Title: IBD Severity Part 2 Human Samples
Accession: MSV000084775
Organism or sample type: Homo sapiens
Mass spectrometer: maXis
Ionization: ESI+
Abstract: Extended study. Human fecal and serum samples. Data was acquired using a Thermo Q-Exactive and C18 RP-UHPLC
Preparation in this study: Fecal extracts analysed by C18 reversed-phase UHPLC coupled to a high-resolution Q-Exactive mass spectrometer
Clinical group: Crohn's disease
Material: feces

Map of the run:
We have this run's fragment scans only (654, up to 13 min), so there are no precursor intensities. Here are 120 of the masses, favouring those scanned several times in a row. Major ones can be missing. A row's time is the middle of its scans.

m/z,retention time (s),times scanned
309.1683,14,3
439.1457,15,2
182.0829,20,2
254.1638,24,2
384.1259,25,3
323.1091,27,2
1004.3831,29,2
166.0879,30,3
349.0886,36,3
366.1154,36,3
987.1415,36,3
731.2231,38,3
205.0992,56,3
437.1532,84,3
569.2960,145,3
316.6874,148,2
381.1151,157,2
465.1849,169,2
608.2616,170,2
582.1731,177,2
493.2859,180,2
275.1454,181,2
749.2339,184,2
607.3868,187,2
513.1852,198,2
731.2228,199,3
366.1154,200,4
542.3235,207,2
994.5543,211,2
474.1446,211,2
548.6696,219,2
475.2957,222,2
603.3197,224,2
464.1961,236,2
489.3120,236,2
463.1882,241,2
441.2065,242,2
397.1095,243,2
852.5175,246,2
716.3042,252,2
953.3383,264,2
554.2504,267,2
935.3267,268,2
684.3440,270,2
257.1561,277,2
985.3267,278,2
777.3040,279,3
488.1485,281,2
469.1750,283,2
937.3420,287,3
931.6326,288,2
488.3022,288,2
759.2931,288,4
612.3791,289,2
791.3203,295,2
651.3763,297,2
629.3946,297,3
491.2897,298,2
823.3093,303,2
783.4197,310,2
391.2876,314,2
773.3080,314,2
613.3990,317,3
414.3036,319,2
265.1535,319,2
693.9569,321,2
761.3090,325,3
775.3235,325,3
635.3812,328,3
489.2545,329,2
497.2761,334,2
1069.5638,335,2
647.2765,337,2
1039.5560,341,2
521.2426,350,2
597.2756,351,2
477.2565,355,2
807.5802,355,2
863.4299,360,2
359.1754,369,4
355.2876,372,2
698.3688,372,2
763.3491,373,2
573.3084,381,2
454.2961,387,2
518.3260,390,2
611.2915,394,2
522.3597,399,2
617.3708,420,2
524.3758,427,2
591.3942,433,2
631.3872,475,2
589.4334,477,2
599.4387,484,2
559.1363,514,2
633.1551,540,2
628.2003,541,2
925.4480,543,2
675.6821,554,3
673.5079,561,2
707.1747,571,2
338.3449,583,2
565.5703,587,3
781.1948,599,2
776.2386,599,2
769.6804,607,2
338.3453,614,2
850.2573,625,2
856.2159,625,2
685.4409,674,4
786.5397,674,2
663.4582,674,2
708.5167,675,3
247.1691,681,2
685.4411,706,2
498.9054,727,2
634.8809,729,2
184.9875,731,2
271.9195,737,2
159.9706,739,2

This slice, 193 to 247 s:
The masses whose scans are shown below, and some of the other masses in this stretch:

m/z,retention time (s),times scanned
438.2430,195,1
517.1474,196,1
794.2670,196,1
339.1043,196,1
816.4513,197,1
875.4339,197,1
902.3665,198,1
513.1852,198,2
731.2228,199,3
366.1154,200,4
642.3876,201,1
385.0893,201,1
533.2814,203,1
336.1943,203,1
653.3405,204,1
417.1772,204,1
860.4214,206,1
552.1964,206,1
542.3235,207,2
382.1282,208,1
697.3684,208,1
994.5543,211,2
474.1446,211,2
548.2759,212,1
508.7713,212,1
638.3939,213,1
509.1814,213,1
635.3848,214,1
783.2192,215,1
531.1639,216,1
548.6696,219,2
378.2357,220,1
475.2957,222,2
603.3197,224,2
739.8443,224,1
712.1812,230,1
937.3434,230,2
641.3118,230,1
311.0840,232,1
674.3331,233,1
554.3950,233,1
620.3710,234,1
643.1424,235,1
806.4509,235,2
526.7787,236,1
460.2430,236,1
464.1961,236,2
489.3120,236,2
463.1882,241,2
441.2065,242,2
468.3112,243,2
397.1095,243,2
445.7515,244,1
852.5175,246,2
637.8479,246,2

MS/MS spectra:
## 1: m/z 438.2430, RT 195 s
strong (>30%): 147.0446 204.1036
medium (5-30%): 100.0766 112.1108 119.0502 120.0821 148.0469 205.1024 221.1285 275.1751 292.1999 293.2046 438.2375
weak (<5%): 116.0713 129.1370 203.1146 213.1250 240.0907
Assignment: [M+H]+ of C25H31N3O4, probably Lunarine, O=C1CCC23C=CC(=O)NCCCCNCCCNC(=O)C=Cc4ccc(c2c4)OC3C1. Likely class: Coumarans. This scan alone may not settle the call.
Peaks: 438.2375 C25H32N3O4+ precursor; 275.1751 C16H23N2O2+; 221.1285 C12H17N2O2+; 147.0446 C9H7O2+ coumaroyl acylium; 119.0502 C8H7O+; 116.0713 C5H10NO2+; 100.0766 C5H10NO+
Ranked candidates for C25H31N3O4 [M+H]+: Lunarine, O=C1CCC23C=CC(=O)NCCCCNCCCNC(=O)C=Cc4ccc(c2c4)OC3C1: 73%; O=C1CCC23C=CC(=O)NCCCNCCCCNC(=O)C=Cc4ccc(c2c4)OC3C1: 9%; other: 18%

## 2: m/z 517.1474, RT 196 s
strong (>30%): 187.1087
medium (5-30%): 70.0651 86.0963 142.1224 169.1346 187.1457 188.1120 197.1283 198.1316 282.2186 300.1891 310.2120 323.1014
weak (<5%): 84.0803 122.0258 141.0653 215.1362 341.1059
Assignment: Fragments with one fitting formula: 86.0963 C5H12N+, 70.0651 C4H8N+. No confident formula. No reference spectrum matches.

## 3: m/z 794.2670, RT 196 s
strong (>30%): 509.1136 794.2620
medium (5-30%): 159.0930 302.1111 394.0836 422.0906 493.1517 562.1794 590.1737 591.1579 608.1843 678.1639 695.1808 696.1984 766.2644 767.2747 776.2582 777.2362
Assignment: Neutral losses: NH3 to 777.2362, CO to 766.2644. No confident formula. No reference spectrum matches.

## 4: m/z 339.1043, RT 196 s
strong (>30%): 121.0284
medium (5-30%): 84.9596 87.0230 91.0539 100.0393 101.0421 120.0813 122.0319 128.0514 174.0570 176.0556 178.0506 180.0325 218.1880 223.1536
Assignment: Ion C15H19N2O5S+, likely [M+H]+ of C15H18N2O5S; structure open.
Peaks: 180.0325 C5H10NO4S+; 178.0506 C9H8NO3+; 176.0556 C6H10NO5+; 121.0284 C7H5O2+; 120.0813 C8H10N+; 101.0421 C5H9S+; 100.0393 C4H6NO2+; 91.0539 C7H7+
Ranked candidates for C15H18N2O5S [M+H]+: CC1(C)SC(CNC(=O)C(=O)c2ccc(O)cc2)NC1C(=O)O (in silico): 12%; CC1(C)SC(C(C=O)NC(=O)c2ccccc2O)NC1C(=O)O (in silico): 4%; other: 84%

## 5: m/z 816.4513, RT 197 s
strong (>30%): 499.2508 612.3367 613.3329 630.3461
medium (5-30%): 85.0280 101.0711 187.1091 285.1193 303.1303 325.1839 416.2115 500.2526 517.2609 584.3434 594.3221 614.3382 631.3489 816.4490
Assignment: Fragments with one fitting formula: 101.0711 C4H9N2O+, 85.0280 C4H5O2+. No confident formula. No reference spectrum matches.

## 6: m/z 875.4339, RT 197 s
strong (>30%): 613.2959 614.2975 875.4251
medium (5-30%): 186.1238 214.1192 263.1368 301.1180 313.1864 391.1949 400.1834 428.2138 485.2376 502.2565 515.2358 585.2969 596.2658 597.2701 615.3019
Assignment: Tentative composition C39H59N10O13+.
Peaks: 875.4251 C39H59N10O13+ precursor; 301.1180 C16H17N2O4+; 263.1368 C10H15N8O+; 214.1192 C9H16N3O3+; 186.1238 C8H16N3O2+

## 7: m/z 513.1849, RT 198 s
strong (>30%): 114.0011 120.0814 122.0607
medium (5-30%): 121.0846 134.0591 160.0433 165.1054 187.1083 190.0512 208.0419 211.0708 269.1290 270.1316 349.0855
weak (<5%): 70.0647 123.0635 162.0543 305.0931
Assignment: Ion C25H29N4O6S+, likely [M+H]+ of C25H28N4O6S; structure open. Likely class: Peptidomimetics.
Peaks: 211.0708 C9H11N2O4+; 208.0419 C10H10NO2S+; 187.1083 C8H15N2O3+; 165.1054 C6H17N2OS+; 162.0543 C9H8NO2+; 160.0433 C6H10NO2S+; 122.0607 C7H8NO+; 120.0814 C8H10N+; 114.0011 C4H4NOS+; 70.0647 C4H8N+
Ranked candidates for C25H28N4O6S [M+H]+: CC1(C)SC2C(NC(=O)C(NC(=O)C(N)Cc3ccccc3)c3ccc(O)cc3)C(=O)N2C1C(=O)O (in silico): 19%; other: 81%

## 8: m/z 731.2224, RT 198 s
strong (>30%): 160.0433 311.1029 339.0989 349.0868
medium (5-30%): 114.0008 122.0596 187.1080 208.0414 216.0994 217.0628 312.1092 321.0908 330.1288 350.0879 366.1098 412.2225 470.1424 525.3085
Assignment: [M+H]+ of C32H38N6O10S2; probably CC1(C)SC(C(NC(=O)C(N)c2ccc(O)cc2)C(=O)NC(C(=O)NC2C(=O)N3C2SC(C)(C)C3C(=O)O)c2ccc(O)cc2)NC1C(=O)O or a near isomer. Likely class: Peptidomimetics.
Peaks: 208.0414 C8H8N4OS+•; 187.1080 C8H15N2O3+; 160.0433 C6H10NO2S+; 122.0596 C7H8NO+; 114.0008 C4H4NOS+

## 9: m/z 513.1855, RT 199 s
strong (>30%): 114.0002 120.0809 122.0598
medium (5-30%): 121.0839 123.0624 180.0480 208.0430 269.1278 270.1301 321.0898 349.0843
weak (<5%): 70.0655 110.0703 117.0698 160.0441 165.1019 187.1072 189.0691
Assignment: [M+H]+ of C25H28N4O6S; a weak lead is CNC(C(=O)NC(C(=O)NC1C(=O)N2C1SC(C)(C)C2C(=O)O)c1ccc(O)cc1)c1ccccc1 or something close to it. Likely class: Peptidomimetics.
Peaks: 349.0843 C16H17N2O5S+; 321.0898 C15H17N2O4S+; 208.0430 C10H10NO2S+; 180.0480 C9H10NOS+; 122.0598 C7H8NO+; 120.0809 C8H10N+; 114.0002 C4H4NOS+
Ranked candidates for C25H28N4O6S [M+H]+: CNC(C(=O)NC(C(=O)NC1C(=O)N2C1SC(C)(C)C2C(=O)O)c1ccc(O)cc1)c1ccccc1: 40%; other: 60%

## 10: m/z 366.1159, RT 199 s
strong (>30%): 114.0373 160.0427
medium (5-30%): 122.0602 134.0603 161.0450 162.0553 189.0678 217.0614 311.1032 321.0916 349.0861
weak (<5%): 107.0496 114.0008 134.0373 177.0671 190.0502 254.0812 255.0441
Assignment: Amoxicillin, CC1(C)SC2C(NC(=O)C(N)c3ccc(O)cc3)C(=O)N2C1C(=O)O or a close isomer (C16H19N3O5S, [M+H]+).
Peaks: 349.0861 C16H17N2O5S+; 321.0916 C15H17N2O4S+; 255.0441 C10H11N2O4S+; 217.0614 C11H9N2O3+; 190.0502 C10H8NO3+; 162.0553 C9H8NO2+; 160.0427 C6H10NO2S+; 134.0603 C8H8NO+; 122.0602 C7H8NO+; 114.0373 C5H8NS+; 114.0008 C4H4NOS+
Ranked candidates for C16H19N3O5S [M+H]+: Amoxicillin, CC1(C)SC2C(NC(=O)C(N)c3ccc(O)cc3)C(=O)N2C1C(=O)O: 39%; amoxicillin diketopiperazine, CC1(C)SC(C2NC(=O)C(c3ccc(O)cc3)NC2=O)NC1C(=O)O: 6%; CC1(C)SC2(N)C(C(=O)C(N)c3ccc(O)cc3)C(=O)N2C1C(=O)O: 6%; other: 49%

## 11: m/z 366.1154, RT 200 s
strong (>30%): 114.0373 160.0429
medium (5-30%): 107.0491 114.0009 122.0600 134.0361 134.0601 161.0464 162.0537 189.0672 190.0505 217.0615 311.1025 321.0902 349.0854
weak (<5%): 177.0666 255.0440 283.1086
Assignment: Amoxicillin, CC1(C)SC2C(NC(=O)C(N)c3ccc(O)cc3)C(=O)N2C1C(=O)O or a close isomer (C16H19N3O5S, [M+H]+).
Peaks: 349.0854 C16H17N2O5S+; 321.0902 C15H17N2O4S+; 255.0440 C10H11N2O4S+; 217.0615 C11H9N2O3+; 190.0505 C10H8NO3+; 177.0666 C9H9N2O2+; 160.0429 C6H10NO2S+; 134.0601 C8H8NO+; 122.0600 C7H8NO+; 114.0373 C5H8NS+; 114.0009 C4H4NOS+; 107.0491 C7H7O+
Ranked candidates for C16H19N3O5S [M+H]+: Amoxicillin, CC1(C)SC2C(NC(=O)C(N)c3ccc(O)cc3)C(=O)N2C1C(=O)O: 39%; amoxicillin diketopiperazine, CC1(C)SC(C2NC(=O)C(c3ccc(O)cc3)NC2=O)NC1C(=O)O: 6%; CC1(C)SC2(N)C(C(=O)C(N)c3ccc(O)cc3)C(=O)N2C1C(=O)O: 6%; other: 49%

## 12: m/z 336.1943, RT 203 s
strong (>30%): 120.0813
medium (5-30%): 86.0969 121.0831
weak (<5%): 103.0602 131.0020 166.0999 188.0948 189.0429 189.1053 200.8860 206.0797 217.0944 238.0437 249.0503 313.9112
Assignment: Ion C17H26N3O4+, likely [M+H]+ of C17H25N3O4; structure open. This scan alone may not settle the call.
Peaks: 120.0813 C8H10N+; 86.0969 C5H12N+
Ranked candidates for C17H25N3O4 [M+H]+: Gly-Leu-Phe, CC(C)CC(NC(=O)CN)C(=O)NC(Cc1ccccc1)C(=O)O: 11%; Leu-Gly-Phe, CC(C)CC(N)C(=O)NCC(=O)NC(Cc1ccccc1)C(=O)O: 5%; Phe-Ile-Gly, CCC(C)C(NC(=O)C(N)Cc1ccccc1)C(=O)NCC(=O)O: 4%; Leu-Phe-Gly, CC(C)CC(N)C(=O)NC(Cc1ccccc1)C(=O)NCC(=O)O: 3%; Phe-Gly-Leu, CC(C)CC(NC(=O)CNC(=O)C(N)Cc1ccccc1)C(=O)O: 3%; other: 74%

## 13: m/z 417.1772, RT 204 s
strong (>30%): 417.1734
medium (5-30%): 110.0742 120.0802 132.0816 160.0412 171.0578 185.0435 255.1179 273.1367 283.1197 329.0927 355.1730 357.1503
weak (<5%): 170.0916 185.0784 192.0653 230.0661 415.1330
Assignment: Fragments with one fitting formula: 132.0816 C9H10N+, 120.0802 C8H10N+. No confident formula. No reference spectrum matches.

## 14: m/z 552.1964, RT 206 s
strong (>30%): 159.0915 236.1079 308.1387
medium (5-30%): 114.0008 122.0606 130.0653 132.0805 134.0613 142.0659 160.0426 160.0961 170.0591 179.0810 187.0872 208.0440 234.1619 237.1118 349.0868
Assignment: Ion C27H30N5O6S+, likely [M+H]+ of C27H29N5O6S; structure open.
Peaks: 187.0872 C11H11N2O+; 179.0810 C9H11N2O2+; 170.0591 C3H12N3O3S+; 160.0426 C6H10NO2S+; 159.0915 C10H11N2+; 142.0659 C10H8N+; 132.0805 C9H10N+; 130.0653 C9H8N+; 122.0606 C7H8NO+; 114.0008 C4H4NOS+

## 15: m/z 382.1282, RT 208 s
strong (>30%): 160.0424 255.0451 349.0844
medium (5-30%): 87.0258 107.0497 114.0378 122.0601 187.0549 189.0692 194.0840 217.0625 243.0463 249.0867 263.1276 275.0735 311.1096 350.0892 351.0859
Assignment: Fragments with one fitting formula: 122.0601 C7H8NO+, 107.0497 C7H7O+. No confident formula. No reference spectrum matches.

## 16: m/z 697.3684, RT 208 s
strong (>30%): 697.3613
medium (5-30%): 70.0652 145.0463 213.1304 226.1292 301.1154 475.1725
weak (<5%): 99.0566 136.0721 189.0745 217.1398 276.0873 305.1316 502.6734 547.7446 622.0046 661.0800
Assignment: Ion C38H46FN8O4+; neutral C38H45FN8O4, RDBE 20; structure open.
Peaks: 697.3613 C38H46FN8O4+ precursor; 475.1725 C32H24FO3+; 305.1316 C24H17+; 301.1154 C12H13N8O2+; 276.0873 C15H10N5O+; 226.1292 C9H16N5O2+; 217.1398 C15H18F+; 136.0721 C3H10N3O3+; 70.0652 C4H8N+

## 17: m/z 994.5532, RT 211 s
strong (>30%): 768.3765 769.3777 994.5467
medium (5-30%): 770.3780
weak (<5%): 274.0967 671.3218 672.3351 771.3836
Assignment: Tentative composition C46H76N9O15+.
Peaks: 994.5467 C46H76N9O15+ precursor; 671.3218 C24H47N8O14+

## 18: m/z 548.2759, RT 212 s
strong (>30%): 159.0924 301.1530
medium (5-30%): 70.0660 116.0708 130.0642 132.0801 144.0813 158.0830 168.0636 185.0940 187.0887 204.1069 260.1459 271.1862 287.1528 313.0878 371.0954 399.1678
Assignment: Fragments with one fitting formula: 159.0924 C10H11N2+, 144.0813 C10H10N+, 116.0708 C5H10NO2+. No confident formula. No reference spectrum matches.

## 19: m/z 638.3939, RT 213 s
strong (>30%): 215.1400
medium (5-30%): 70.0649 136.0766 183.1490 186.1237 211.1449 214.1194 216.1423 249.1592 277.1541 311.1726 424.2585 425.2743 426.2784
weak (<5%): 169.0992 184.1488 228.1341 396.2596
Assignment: Ion C30H52N7O8+, likely [M+H]+ of C30H51N7O8; structure open. Likely class: Polypeptides.
Peaks: 311.1726 C14H23N4O4+; 277.1541 C15H21N2O3+; 249.1592 C14H21N2O2+; 215.1400 C10H19N2O3+; 214.1194 C9H16N3O3+; 211.1449 C11H19N2O2+; 186.1237 C8H16N3O2+; 183.1490 C10H19N2O+; 136.0766 C8H10NO+; 70.0649 C4H8N+

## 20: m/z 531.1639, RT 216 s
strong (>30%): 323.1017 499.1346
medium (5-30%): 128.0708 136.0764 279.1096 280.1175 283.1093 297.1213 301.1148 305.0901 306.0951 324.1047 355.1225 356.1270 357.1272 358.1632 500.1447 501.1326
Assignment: Neutral losses: CH4O to 499.1346. Fragments with one fitting formula: 136.0764 C8H10NO+, 128.0708 C6H10NO2+. No confident formula. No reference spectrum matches.

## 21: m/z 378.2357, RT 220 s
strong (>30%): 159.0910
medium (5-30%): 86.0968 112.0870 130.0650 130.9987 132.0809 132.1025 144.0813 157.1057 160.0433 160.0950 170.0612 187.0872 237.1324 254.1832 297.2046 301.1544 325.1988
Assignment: Fragments with one fitting formula: 144.0813 C10H10N+, 132.1025 C6H14NO2+, 132.0809 C9H10N+, 130.0650 C9H8N+, 112.0870 C5H10N3+, 86.0968 C5H12N+. No confident formula. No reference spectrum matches.

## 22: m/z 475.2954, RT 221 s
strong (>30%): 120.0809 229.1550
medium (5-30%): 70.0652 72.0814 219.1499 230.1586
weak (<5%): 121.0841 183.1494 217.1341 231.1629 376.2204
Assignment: The ion is C25H39N4O5+.
Peaks: 229.1550 C11H21N2O3+; 219.1499 C13H19N2O+; 120.0809 C8H10N+; 72.0814 C4H10N+; 70.0652 C4H8N+

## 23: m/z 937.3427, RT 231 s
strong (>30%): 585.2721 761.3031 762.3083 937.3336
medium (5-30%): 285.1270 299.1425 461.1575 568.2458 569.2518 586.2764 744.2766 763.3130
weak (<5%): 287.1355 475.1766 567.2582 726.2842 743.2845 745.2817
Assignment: Tentative composition C45H53N4O18+.
Peaks: 937.3336 C45H53N4O18+ precursor; 761.3031 C39H45N4O12+; 744.2766 C39H42N3O12+; 567.2582 C32H39O9+; 461.1575 C22H25N2O9+; 299.1425 C22H19O+; 285.1270 C21H17O+
Ranked candidates for C45H52N4O18 [M+H]+: Bilirubin diglucuronide, C=CC1=C(C)C(=Cc2[nH]c(Cc3[nH]c(C=C4NC(=O)C(C)=C4C=C)c(C)c3CCC(=O)OC3OC(C(=O)O)C(O)C(O)C3O)c(CCC(=O)OC3OC(C(=O)O)C(O)C(O)C3O)c2C)NC1=O: 46%; other: 54%

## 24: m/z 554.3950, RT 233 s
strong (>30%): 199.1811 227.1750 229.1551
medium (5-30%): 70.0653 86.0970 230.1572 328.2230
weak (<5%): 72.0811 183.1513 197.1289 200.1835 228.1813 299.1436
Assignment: Ion C28H52N5O6+, likely [M+H]+ of C28H51N5O6; structure open. Likely class: Polypeptides.
Peaks: 328.2230 C16H30N3O4+; 229.1551 C11H21N2O3+; 227.1750 C12H23N2O2+; 199.1811 C11H23N2O+; 86.0970 C5H12N+; 70.0653 C4H8N+

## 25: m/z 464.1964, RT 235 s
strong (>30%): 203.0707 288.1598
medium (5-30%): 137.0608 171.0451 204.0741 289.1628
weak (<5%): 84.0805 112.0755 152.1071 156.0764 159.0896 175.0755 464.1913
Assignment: Ion C23H30NO9+, likely [M+H]+ of C23H29NO9; structure open. Likely class: Organooxygen compounds.
Peaks: 464.1913 C23H30NO9+ precursor; 288.1598 C17H22NO3+; 203.0707 C12H11O3+; 171.0451 C11H7O2+; 137.0608 C8H9O2+; 112.0755 C6H10NO+
Ranked candidates for C23H29NO9 [M+H]+: COc1cc(C=CC=CC(=O)N2CCCCC2)ccc1OC1OC(C(=O)O)C(O)C(O)C1O (in silico): 21%; COc1ccc(C=CC=CC(=O)N2CCCCC2)cc1OC1OC(C(=O)O)C(O)C(O)C1O (in silico): 3%; other: 76%

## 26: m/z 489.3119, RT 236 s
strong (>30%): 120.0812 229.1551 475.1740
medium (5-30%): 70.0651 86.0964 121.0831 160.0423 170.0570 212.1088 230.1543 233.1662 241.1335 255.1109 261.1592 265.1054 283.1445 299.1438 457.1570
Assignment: The ion is C26H41N4O5+.
Peaks: 283.1445 C17H19N2O2+; 261.1592 C15H21N2O2+; 241.1335 C15H17N2O+; 230.1543 C15H20NO+; 229.1551 C11H21N2O3+; 170.0570 C6H8N3O3+; 120.0812 C8H10N+; 86.0964 C5H12N+; 70.0651 C4H8N+

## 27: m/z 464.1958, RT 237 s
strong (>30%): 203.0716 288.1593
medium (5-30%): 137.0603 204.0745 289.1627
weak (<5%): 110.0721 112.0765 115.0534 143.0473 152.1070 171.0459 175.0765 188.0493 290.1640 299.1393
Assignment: The ion is C23H30NO9+. This scan alone may not settle the call.

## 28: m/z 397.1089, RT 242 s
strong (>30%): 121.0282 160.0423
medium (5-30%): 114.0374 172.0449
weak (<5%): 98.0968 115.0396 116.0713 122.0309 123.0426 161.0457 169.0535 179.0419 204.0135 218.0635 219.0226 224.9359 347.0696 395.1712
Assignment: Ranked ion formulas (unconfirmed): C17H21N2O7S+ 0.16. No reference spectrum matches.

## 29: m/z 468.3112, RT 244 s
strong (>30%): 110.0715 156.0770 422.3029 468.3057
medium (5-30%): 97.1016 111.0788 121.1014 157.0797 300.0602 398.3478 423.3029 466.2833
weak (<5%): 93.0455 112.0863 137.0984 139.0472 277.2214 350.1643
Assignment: Ion C24H42N3O6+, likely [M+H]+ of C24H41N3O6; structure open.
Peaks: 468.3057 C24H42N3O6+ precursor; 422.3029 C23H40N3O4+; 156.0770 C6H10N3O2+; 121.1014 C9H13+; 112.0863 C5H10N3+; 110.0715 C5H8N3+; 97.1016 C7H13+; 93.0455 C5H5N2+

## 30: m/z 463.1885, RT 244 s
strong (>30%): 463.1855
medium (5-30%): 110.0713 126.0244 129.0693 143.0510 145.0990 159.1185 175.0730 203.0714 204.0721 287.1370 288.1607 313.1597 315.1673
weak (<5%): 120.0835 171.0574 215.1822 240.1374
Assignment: [M+Na]+ of C24H28N2O6, probably Diferuloyl putrescine, COc1cc(C=CC(=O)NCCCCNC(=O)C=Cc2ccc(O)c(OC)c2)ccc1O. Likely class: Cinnamic acids and derivatives. This ion alone may not settle the call.
Peaks: 463.1855 C24H28N2NaO6+ precursor; 315.1673 C16H24N2NaO3+; 313.1597 C23H21O+; 288.1607 C17H22NO3+; 287.1370 C14H20N2NaO3+; 203.0714 C12H11O3+; 175.0730 C9H12NaO2+; 129.0693 C10H9+

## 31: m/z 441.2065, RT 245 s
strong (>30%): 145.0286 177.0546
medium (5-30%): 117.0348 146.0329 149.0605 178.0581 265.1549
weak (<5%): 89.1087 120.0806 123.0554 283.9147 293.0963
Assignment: Comes out with scan 30, and the two masses fit one molecule, C24H28N2O6, as [M+Na]+ there and [M+H]+ here. Diferuloyl putrescine, COc1cc(C=CC(=O)NCCCCNC(=O)C=Cc2ccc(O)c(OC)c2)ccc1O; C24H28N2O6, [M+H]+. No standard was run. Likely class: Cinnamic acids and derivatives.
Peaks: 265.1549 C14H21N2O3+ (*NCCCCNC(=O)C=Cc1ccc(O)c(OC)c1); 177.0546 C10H9O3+ feruloyl acylium; 149.0605 C9H9O2+ (*C=Cc1ccc(O)c(OC)c1); 145.0286 C9H5O2+
Ranked candidates for C24H28N2O6 [M+H]+: Diferuloyl putrescine, COc1cc(C=CC(=O)NCCCCNC(=O)C=Cc2ccc(O)c(OC)c2)ccc1O: 92%; other: 8%

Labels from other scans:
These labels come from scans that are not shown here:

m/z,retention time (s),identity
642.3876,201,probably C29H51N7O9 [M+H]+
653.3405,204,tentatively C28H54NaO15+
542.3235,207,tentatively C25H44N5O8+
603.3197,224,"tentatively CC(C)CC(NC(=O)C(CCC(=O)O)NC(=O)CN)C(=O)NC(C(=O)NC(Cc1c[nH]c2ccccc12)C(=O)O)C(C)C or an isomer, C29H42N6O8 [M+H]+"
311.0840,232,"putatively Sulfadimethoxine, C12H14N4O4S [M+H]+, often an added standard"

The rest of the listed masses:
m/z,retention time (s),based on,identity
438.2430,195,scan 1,"likely Lunarine, C25H31N3O4 [M+H]+"
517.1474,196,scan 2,unassigned
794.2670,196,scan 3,unassigned
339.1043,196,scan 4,probably C15H18N2O5S [M+H]+
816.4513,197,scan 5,unassigned
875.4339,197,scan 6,tentatively C39H59N10O13+
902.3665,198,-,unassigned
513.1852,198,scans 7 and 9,"tentatively CNC(C(=O)NC(C(=O)NC1C(=O)N2C1SC(C)(C)C2C(=O)O)c1ccc(O)cc1)c1ccccc1 or an isomer, C25H28N4O6S [M+H]+"
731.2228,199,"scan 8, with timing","likely CC1(C)SC(C(NC(=O)C(N)c2ccc(O)cc2)C(=O)NC(C(=O)NC2C(=O)N3C2SC(C)(C)C3C(=O)O)c2ccc(O)cc2)NC1C(=O)O or an isomer, C32H38N6O10S2 [M+H]+, though it may just be [2M+H]+ of the molecule that gives 366.1154 (Amoxicillin or an isomer)"
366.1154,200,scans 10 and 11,"Amoxicillin or an isomer, C16H19N3O5S [M+H]+"
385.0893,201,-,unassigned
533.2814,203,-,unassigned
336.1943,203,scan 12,probably C17H25N3O4 [M+H]+
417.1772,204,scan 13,unassigned
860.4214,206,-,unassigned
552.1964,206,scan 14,probably C27H29N5O6S [M+H]+
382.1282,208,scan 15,unassigned
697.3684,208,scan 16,C38H46FN8O4+
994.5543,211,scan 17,tentatively C46H76N9O15+
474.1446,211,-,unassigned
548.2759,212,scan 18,unassigned
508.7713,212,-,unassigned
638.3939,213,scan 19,probably C30H51N7O8 [M+H]+
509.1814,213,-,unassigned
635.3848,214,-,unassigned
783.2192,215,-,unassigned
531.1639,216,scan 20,unassigned
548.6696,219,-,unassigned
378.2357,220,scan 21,unassigned
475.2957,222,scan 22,C25H39N4O5+
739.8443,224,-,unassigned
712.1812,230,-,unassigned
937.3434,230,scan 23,tentatively C45H53N4O18+
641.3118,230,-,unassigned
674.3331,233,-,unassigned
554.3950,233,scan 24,probably C28H51N5O6 [M+H]+
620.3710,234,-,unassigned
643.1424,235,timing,"probably [2M+Na]+ of the molecule that gives 311.0840 (putatively Sulfadimethoxine), often an added standard"
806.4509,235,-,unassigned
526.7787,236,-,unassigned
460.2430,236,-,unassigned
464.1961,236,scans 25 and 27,probably C23H29NO9 [M+H]+
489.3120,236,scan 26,C26H41N4O5+
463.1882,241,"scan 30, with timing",probably [M+Na]+ of the molecule that gives 441.2065 (Diferuloyl putrescine)
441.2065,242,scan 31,"Diferuloyl putrescine, C24H28N2O6 [M+H]+"
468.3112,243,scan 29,probably C24H41N3O6 [M+H]+
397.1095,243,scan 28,unassigned
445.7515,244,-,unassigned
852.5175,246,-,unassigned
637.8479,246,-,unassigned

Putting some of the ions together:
- At 232 s, 2 masses probably come from one molecule, putatively Sulfadimethoxine (C12H14N4O4S), often an added standard: 311.0840 [M+H]+ and 643.1424 [2M+Na]+.
- At 242 s, 2 masses probably come from one molecule, Diferuloyl putrescine (C24H28N2O6): 441.2065 [M+H]+ and 463.1882 [M+Na]+.